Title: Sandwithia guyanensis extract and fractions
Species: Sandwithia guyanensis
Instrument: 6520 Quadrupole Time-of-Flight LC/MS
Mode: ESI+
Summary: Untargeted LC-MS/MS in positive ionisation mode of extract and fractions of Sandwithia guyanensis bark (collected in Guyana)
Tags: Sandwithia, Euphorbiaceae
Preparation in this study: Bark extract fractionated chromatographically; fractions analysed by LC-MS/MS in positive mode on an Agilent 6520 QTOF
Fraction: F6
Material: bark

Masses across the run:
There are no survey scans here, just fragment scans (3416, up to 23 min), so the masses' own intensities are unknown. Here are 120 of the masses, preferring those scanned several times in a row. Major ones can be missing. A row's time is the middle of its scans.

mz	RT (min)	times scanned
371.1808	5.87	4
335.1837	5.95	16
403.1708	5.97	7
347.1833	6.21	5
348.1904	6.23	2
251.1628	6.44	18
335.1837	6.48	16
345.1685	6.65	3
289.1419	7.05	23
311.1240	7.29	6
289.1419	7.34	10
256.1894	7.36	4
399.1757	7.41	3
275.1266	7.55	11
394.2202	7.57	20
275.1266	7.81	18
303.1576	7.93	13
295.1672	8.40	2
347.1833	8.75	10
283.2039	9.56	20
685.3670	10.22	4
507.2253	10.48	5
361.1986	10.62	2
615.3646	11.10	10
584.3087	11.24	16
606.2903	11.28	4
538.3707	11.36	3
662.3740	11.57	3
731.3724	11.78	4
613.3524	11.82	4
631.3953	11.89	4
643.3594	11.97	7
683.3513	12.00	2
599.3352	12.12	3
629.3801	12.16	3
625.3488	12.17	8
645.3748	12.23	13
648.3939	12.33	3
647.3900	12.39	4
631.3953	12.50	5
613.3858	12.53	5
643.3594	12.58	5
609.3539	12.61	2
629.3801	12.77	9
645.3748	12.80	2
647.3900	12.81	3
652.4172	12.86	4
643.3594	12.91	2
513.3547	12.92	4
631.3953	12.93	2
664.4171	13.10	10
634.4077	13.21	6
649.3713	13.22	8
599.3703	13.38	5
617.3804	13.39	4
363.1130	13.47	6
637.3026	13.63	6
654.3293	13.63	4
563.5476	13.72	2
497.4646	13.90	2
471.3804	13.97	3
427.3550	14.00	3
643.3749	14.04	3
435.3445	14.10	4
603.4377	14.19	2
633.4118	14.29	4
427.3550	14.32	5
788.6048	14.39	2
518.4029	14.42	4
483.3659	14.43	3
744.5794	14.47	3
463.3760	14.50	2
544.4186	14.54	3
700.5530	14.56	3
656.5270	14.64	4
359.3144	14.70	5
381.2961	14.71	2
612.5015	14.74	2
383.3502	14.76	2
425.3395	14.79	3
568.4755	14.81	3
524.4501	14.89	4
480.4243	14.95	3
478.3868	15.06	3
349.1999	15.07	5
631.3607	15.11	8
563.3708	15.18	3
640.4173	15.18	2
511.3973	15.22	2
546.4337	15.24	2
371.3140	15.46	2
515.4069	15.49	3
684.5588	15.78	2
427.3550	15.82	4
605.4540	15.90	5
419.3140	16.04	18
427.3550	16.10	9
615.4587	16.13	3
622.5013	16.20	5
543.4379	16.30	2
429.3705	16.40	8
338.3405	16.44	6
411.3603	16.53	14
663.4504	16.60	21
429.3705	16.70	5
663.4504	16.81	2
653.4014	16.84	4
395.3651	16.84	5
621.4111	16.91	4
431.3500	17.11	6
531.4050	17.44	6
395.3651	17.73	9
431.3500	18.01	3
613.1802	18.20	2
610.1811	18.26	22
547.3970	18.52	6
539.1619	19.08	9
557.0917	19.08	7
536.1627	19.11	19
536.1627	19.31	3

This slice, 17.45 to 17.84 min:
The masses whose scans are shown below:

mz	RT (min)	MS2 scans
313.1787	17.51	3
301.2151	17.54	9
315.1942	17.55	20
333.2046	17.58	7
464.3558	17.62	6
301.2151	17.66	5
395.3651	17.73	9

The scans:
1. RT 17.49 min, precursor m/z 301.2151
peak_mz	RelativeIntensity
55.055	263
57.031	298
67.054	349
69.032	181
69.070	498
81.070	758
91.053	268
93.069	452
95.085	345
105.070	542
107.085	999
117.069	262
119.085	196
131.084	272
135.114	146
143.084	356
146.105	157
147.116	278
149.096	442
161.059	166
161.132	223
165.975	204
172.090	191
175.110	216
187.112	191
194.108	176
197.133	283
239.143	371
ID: The ion is C20H29O2+. (p = 1.00).
Assigned peaks: 55.055: C4H7+; 67.054: C5H7+; 69.070: C5H9+; 81.070: C6H9+; 93.069: C7H9+; 95.085: C7H11+; 105.070: C8H9+; 107.085: C8H11+; 117.069: C9H9+; 119.085: C9H11+; 149.096: C10H13O+; 161.059: C10H9O2+; 187.112: C13H15O+; 197.133: C15H17+; 239.143: C17H19O+

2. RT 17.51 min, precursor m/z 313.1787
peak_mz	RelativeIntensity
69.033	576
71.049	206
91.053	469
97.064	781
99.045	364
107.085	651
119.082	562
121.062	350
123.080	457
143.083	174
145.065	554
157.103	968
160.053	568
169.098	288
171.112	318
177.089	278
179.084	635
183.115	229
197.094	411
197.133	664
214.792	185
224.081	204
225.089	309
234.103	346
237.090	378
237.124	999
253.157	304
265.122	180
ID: The ion is C20H25O3+.

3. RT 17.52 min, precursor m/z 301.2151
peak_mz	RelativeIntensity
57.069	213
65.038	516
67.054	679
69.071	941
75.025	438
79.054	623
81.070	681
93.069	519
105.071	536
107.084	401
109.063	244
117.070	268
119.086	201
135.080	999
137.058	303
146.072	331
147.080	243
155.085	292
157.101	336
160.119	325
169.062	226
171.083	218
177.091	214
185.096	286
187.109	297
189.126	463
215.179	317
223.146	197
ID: The ion is C20H29O2+. (p = 0.97).
Assigned peaks: 65.038: C5H5+; 67.054: C5H7+; 69.071: C5H9+; 79.054: C6H7+; 81.070: C6H9+; 105.071: C8H9+; 117.070: C9H9+; 119.086: C9H11+; 135.080: C9H11O+; 147.080: C10H11O+; 155.085: C12H11+; 157.101: C12H13+; 177.091: C11H13O2+; 185.096: C13H13O+; 215.179: C16H23+ (loss of C4H6O2)
Ranked candidates for C20H28O2 [M+H]+: Norgesterone, C=CC1(O)CCC2C3CCC4=C(CCC(=O)C4)C3CCC21C (9%); C=CC1CC2C(=CC1=O)CCC1C2CCC2(C)C(O)CCC12 (6%); other (85%)

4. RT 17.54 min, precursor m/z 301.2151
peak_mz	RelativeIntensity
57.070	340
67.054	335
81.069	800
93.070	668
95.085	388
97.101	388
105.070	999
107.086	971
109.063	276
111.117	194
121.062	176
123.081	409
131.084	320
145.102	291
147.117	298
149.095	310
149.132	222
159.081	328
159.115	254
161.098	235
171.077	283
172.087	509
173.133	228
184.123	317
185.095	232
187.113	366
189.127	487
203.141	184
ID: The ion is C20H29O2+. (p = 0.97).
Assigned peaks: 57.070: C4H9+; 67.054: C5H7+; 81.069: C6H9+; 93.070: C7H9+; 95.085: C7H11+; 97.101: C7H13+; 105.070: C8H9+; 107.086: C8H11+; 111.117: C8H15+; 123.081: C8H11O+; 145.102: C11H13+; 147.117: C11H15+; 159.081: C11H11O+; 173.133: C13H17+; 187.113: C13H15O+; 189.127: C13H17O+

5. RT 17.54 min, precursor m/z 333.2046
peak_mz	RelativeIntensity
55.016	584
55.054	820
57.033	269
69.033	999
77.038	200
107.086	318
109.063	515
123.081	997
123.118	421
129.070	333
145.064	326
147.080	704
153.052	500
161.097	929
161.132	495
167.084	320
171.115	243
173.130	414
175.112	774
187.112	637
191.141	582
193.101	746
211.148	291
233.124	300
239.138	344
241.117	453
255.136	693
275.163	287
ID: The ion is C20H29O4+. (p = 0.99).
Assigned peaks: 55.054: C4H7+; 57.033: C3H5O+; 69.033: C4H5O+; 77.038: C6H5+; 107.086: C8H11+; 123.081: C8H11O+; 129.070: C10H9+; 145.064: C10H9O+; 147.080: C10H11O+; 161.097: C11H13O+; 161.132: C12H17+; 175.112: C12H15O+; 187.112: C13H15O+; 211.148: C16H19+
Ranked candidates for C20H28O4 [M+H]+: Petasitin, CC=C(C)C(=O)OC1CCC2=CC(=O)C(C(C)(C)O)=CC2(C)C1C (7%); CC(C)=CC(=O)OC1CCC2(C)Cc3occ(C)c3CC2C1(C)O (6%); C=C(CO)C1CC2(C)C(=CC1=O)CCC(OC(=O)C(C)=CC)C2C (6%); other (81%)

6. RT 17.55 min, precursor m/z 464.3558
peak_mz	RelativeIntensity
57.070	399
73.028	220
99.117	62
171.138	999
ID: Tetraethylene glycol di(2-ethylhexanoate), CCCCC(CC)C(=O)OCCOCCOCCOCCOC(=O)C(CC)CCCC; C24H46O7, [M+NH4]+. No standard was run. (p = 0.91). Class: Fatty Acyls.
Assigned peaks: 57.070: C4H9+ from *CCCC; 73.028: C3H5O2+; 99.117: C7H15+ from *C(CC)CCCC; 171.138: C10H19O2+ from *CCOC(=O)C(CC)CCCC
Ranked candidates for C24H46O7 [M+NH4]+: Tetraethylene glycol di(2-ethylhexanoate), CCCCC(CC)C(=O)OCCOCCOCCOCCOC(=O)C(CC)CCCC (91%); other (9%)

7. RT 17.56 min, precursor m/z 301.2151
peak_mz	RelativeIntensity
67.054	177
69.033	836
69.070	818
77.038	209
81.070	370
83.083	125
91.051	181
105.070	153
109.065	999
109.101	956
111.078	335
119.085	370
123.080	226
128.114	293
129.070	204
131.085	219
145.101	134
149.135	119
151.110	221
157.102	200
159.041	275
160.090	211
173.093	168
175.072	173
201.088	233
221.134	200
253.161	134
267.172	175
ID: The ion is C20H29O2+. (p = 0.98).
Assigned peaks: 67.054: C5H7+; 69.033: C4H5O+; 69.070: C5H9+; 81.070: C6H9+; 105.070: C8H9+; 109.065: C7H9O+; 109.101: C8H13+; 119.085: C9H11+; 123.080: C8H11O+; 129.070: C10H9+; 131.085: C10H11+; 145.101: C11H13+; 157.102: C12H13+

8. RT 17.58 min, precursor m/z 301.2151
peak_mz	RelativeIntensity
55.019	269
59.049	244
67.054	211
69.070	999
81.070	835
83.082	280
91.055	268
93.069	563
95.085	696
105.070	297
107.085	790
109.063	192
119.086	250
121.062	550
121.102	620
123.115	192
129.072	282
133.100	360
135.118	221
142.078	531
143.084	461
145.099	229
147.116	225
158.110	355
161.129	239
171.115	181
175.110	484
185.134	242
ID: The ion is C20H29O2+. (p = 1.00).
Assigned peaks: 55.019: C3H3O+; 59.049: C3H7O+; 67.054: C5H7+; 69.070: C5H9+; 81.070: C6H9+; 91.055: C7H7+; 93.069: C7H9+; 95.085: C7H11+; 105.070: C8H9+; 107.085: C8H11+; 119.086: C9H11+; 133.100: C10H13+; 135.118: C10H15+; 142.078: C11H10+•; 158.110: C12H14+•

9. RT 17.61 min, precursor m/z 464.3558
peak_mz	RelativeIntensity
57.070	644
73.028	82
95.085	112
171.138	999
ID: Tetraethylene glycol di(2-ethylhexanoate), CCCCC(CC)C(=O)OCCOCCOCCOCCOC(=O)C(CC)CCCC; C24H46O7, [M+NH4]+. No standard was run. (p = 0.91). Class: Fatty Acyls.
Assigned peaks: 57.070: C4H9+ from *CCCC; 73.028: C3H5O2+; 95.085: C7H11+; 171.138: C10H19O2+ from *CCOC(=O)C(CC)CCCC
Ranked candidates for C24H46O7 [M+NH4]+: Tetraethylene glycol di(2-ethylhexanoate), CCCCC(CC)C(=O)OCCOCCOCCOCCOC(=O)C(CC)CCCC (91%); other (9%)

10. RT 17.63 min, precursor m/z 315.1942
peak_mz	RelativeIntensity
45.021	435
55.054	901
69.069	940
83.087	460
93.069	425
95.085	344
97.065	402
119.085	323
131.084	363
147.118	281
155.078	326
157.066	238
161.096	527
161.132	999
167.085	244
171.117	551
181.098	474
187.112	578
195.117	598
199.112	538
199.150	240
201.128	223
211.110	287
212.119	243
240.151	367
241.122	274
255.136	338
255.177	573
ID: The ion is C20H27O3+. (p = 0.98).
Assigned peaks: 55.054: C4H7+; 69.069: C5H9+; 93.069: C7H9+; 95.085: C7H11+; 97.065: C6H9O+; 119.085: C9H11+; 147.118: C11H15+; 157.066: C11H9O+; 161.096: C11H13O+; 161.132: C12H17+; 167.085: C13H11+; 171.117: C13H15+; 187.112: C13H15O+; 195.117: C15H15+; 199.112: C14H15O+; 201.128: C14H17O+; 212.119: C15H16O+•; 240.151: C17H20O+•; 241.122: C16H17O2+ (loss of C4H10O)

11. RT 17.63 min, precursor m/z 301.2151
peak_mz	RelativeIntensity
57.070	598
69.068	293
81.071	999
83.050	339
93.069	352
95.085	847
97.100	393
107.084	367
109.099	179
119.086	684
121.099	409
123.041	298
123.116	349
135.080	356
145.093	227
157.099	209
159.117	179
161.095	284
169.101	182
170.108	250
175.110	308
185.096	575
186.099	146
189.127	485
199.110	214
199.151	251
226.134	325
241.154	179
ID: The ion is C20H29O2+. (p = 0.98).
Assigned peaks: 57.070: C4H9+; 81.071: C6H9+; 83.050: C5H7O+; 95.085: C7H11+; 97.100: C7H13+; 119.086: C9H11+; 123.116: C9H15+; 135.080: C9H11O+; 159.117: C12H15+; 169.101: C13H13+; 185.096: C13H13O+; 189.127: C13H17O+; 226.134: C16H18O+•
Ranked candidates for C20H28O2 [M+H]+: Methandrostenolone, CC12C=CC(=O)C=C1CCC1C2CCC2(C)C1CCC2(C)O (11%); Villosin, C=C1CCC2C(C)(C)CCCC2(C)C1C=CC1=CCOC1=O (6%); other (83%)

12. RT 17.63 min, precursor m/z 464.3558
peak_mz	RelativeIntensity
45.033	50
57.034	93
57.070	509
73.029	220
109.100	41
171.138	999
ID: [M+NH4]+ of C24H46O7, probably Tetraethylene glycol di(2-ethylhexanoate), CCCCC(CC)C(=O)OCCOCCOCCOCCOC(=O)C(CC)CCCC. (p = 0.90). Class: Fatty Acyls.
Assigned peaks: 45.033: C2H5O+; 57.034: C3H5O+; 57.070: C4H9+ from *CCCC; 73.029: C3H5O2+; 171.138: C10H19O2+ from *CCOC(=O)C(CC)CCCC
Ranked candidates for C24H46O7 [M+NH4]+: Tetraethylene glycol di(2-ethylhexanoate), CCCCC(CC)C(=O)OCCOCCOCCOCCOC(=O)C(CC)CCCC (90%); other (10%)

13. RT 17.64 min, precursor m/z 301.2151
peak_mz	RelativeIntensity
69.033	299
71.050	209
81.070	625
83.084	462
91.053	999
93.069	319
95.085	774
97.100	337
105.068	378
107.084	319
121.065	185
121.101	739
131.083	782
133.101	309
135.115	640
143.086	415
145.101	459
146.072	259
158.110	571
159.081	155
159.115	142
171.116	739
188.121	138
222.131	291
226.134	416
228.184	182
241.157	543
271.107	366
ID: The ion is C20H29O2+. (p = 1.00).
Assigned peaks: 69.033: C4H5O+; 71.050: C4H7O+; 81.070: C6H9+; 91.053: C7H7+; 93.069: C7H9+; 95.085: C7H11+; 121.065: C8H9O+; 133.101: C10H13+; 143.086: C11H11+; 145.101: C11H13+; 146.072: C10H10O+•; 158.110: C12H14+•; 159.081: C11H11O+; 171.116: C13H15+

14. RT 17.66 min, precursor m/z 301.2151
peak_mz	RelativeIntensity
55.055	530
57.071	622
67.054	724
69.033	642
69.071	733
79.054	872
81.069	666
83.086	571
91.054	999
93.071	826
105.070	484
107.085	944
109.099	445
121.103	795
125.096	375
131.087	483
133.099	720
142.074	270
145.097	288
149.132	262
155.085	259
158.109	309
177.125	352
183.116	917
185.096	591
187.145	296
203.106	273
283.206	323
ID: The ion is C20H29O2+. (p = 1.00).
Assigned peaks: 55.055: C4H7+; 57.071: C4H9+; 67.054: C5H7+; 69.033: C4H5O+; 79.054: C6H7+; 81.069: C6H9+; 83.086: C6H11+; 91.054: C7H7+; 105.070: C8H9+; 107.085: C8H11+; 125.096: C8H13O+; 149.132: C11H17+; 155.085: C12H11+; 158.109: C12H14+•; 185.096: C13H13O+; 203.106: C13H15O2+ (loss of C7H14); 283.206: C20H27O+ (loss of H2O)

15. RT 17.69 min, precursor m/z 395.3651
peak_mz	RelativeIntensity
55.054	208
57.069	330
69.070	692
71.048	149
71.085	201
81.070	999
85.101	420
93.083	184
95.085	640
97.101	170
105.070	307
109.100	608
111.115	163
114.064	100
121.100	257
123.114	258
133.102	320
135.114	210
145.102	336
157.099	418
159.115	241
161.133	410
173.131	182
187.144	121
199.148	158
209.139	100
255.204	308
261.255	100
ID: The ion is C29H47+. (p = 0.97).
Assigned peaks: 55.054: C4H7+; 57.069: C4H9+; 69.070: C5H9+; 71.085: C5H11+; 81.070: C6H9+; 85.101: C6H13+; 95.085: C7H11+; 97.101: C7H13+; 105.070: C8H9+; 109.100: C8H13+; 145.102: C11H13+; 161.133: C12H17+; 199.148: C15H19+
Ranked candidates for C29H46 [M+H]+: CCC(C=CC(C)C1CCC2C3C=CC45CC4CCC5(C)C3CCC12C)C(C)C (17%); CCC(C=CC(C)C1CCC2C3CC=C4C=CCCC4(C)C3CCC12C)C(C)C (12%); CCC(C=CC(C)C1CCC2C3CC=C4CC=CCC4(C)C3CCC12C)C(C)C (10%); other (61%)

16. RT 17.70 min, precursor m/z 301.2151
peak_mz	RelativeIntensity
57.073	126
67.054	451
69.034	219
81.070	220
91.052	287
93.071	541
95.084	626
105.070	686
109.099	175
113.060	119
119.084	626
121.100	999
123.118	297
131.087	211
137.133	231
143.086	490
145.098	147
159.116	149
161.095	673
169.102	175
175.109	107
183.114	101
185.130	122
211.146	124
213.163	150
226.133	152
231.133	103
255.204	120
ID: The ion is C20H29O2+. (p = 0.99).
Assigned peaks: 67.054: C5H7+; 69.034: C4H5O+; 81.070: C6H9+; 93.071: C7H9+; 105.070: C8H9+; 113.060: C6H9O2+; 123.118: C9H15+; 131.087: C10H11+; 137.133: C10H17+; 143.086: C11H11+; 169.102: C13H13+

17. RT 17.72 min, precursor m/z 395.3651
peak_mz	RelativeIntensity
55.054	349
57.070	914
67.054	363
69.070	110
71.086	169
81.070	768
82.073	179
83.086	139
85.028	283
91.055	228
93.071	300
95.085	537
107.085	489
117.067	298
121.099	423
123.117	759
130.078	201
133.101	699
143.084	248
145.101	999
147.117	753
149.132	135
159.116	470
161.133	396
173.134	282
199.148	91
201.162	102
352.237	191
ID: The ion is C29H47+. (p = 0.94). Class: Steroids and steroid derivatives.
Assigned peaks: 55.054: C4H7+; 57.070: C4H9+; 67.054: C5H7+; 69.070: C5H9+; 71.086: C5H11+; 81.070: C6H9+; 83.086: C6H11+; 91.055: C7H7+; 93.071: C7H9+; 95.085: C7H11+; 123.117: C9H15+; 130.078: C10H10+•; 133.101: C10H13+; 145.101: C11H13+; 147.117: C11H15+; 149.132: C11H17+; 159.116: C12H15+; 161.133: C12H17+; 199.148: C15H19+

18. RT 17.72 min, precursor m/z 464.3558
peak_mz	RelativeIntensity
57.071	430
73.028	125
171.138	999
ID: Tetraethylene glycol di(2-ethylhexanoate), CCCCC(CC)C(=O)OCCOCCOCCOCCOC(=O)C(CC)CCCC; C24H46O7, [M+NH4]+. No standard was run. (p = 0.91). Class: Fatty Acyls.
Assigned peaks: 57.071: C4H9+ from *CCCC; 73.028: C3H5O2+; 171.138: C10H19O2+ from *CCOC(=O)C(CC)CCCC
Ranked candidates for C24H46O7 [M+NH4]+: Tetraethylene glycol di(2-ethylhexanoate), CCCCC(CC)C(=O)OCCOCCOCCOCCOC(=O)C(CC)CCCC (91%); other (9%)

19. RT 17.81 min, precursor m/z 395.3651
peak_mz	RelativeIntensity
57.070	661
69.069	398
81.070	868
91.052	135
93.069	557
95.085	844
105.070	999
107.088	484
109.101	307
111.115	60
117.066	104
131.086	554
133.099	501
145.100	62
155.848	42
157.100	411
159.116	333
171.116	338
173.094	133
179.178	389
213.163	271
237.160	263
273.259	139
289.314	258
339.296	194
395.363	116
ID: Best ion formula, uncertain: C29H47+. (p = 0.76).
Assigned peaks: 57.070: C4H9+; 81.070: C6H9+; 95.085: C7H11+; 105.070: C8H9+; 109.101: C8H13+; 131.086: C10H11+; 159.116: C12H15+; 213.163: C16H21+

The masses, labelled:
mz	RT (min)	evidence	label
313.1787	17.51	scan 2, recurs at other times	probably C20H25O3+ (perhaps background, or a peak's tail)
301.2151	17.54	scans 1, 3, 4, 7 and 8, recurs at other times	C20H29O2+ (perhaps background, or a peak's tail)
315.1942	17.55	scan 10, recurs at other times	C20H27O3+ (perhaps background, or a peak's tail)
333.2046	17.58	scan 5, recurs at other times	C20H29O4+ (perhaps background, or a peak's tail)
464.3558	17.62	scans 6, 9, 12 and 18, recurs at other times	Tetraethylene glycol di(2-ethylhexanoate), C24H46O7 [M+NH4]+, usually a lab contaminant (perhaps background, or a peak's tail)
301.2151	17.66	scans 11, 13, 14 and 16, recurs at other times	C20H29O2+ (perhaps background, or a peak's tail)
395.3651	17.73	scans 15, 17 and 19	C29H47+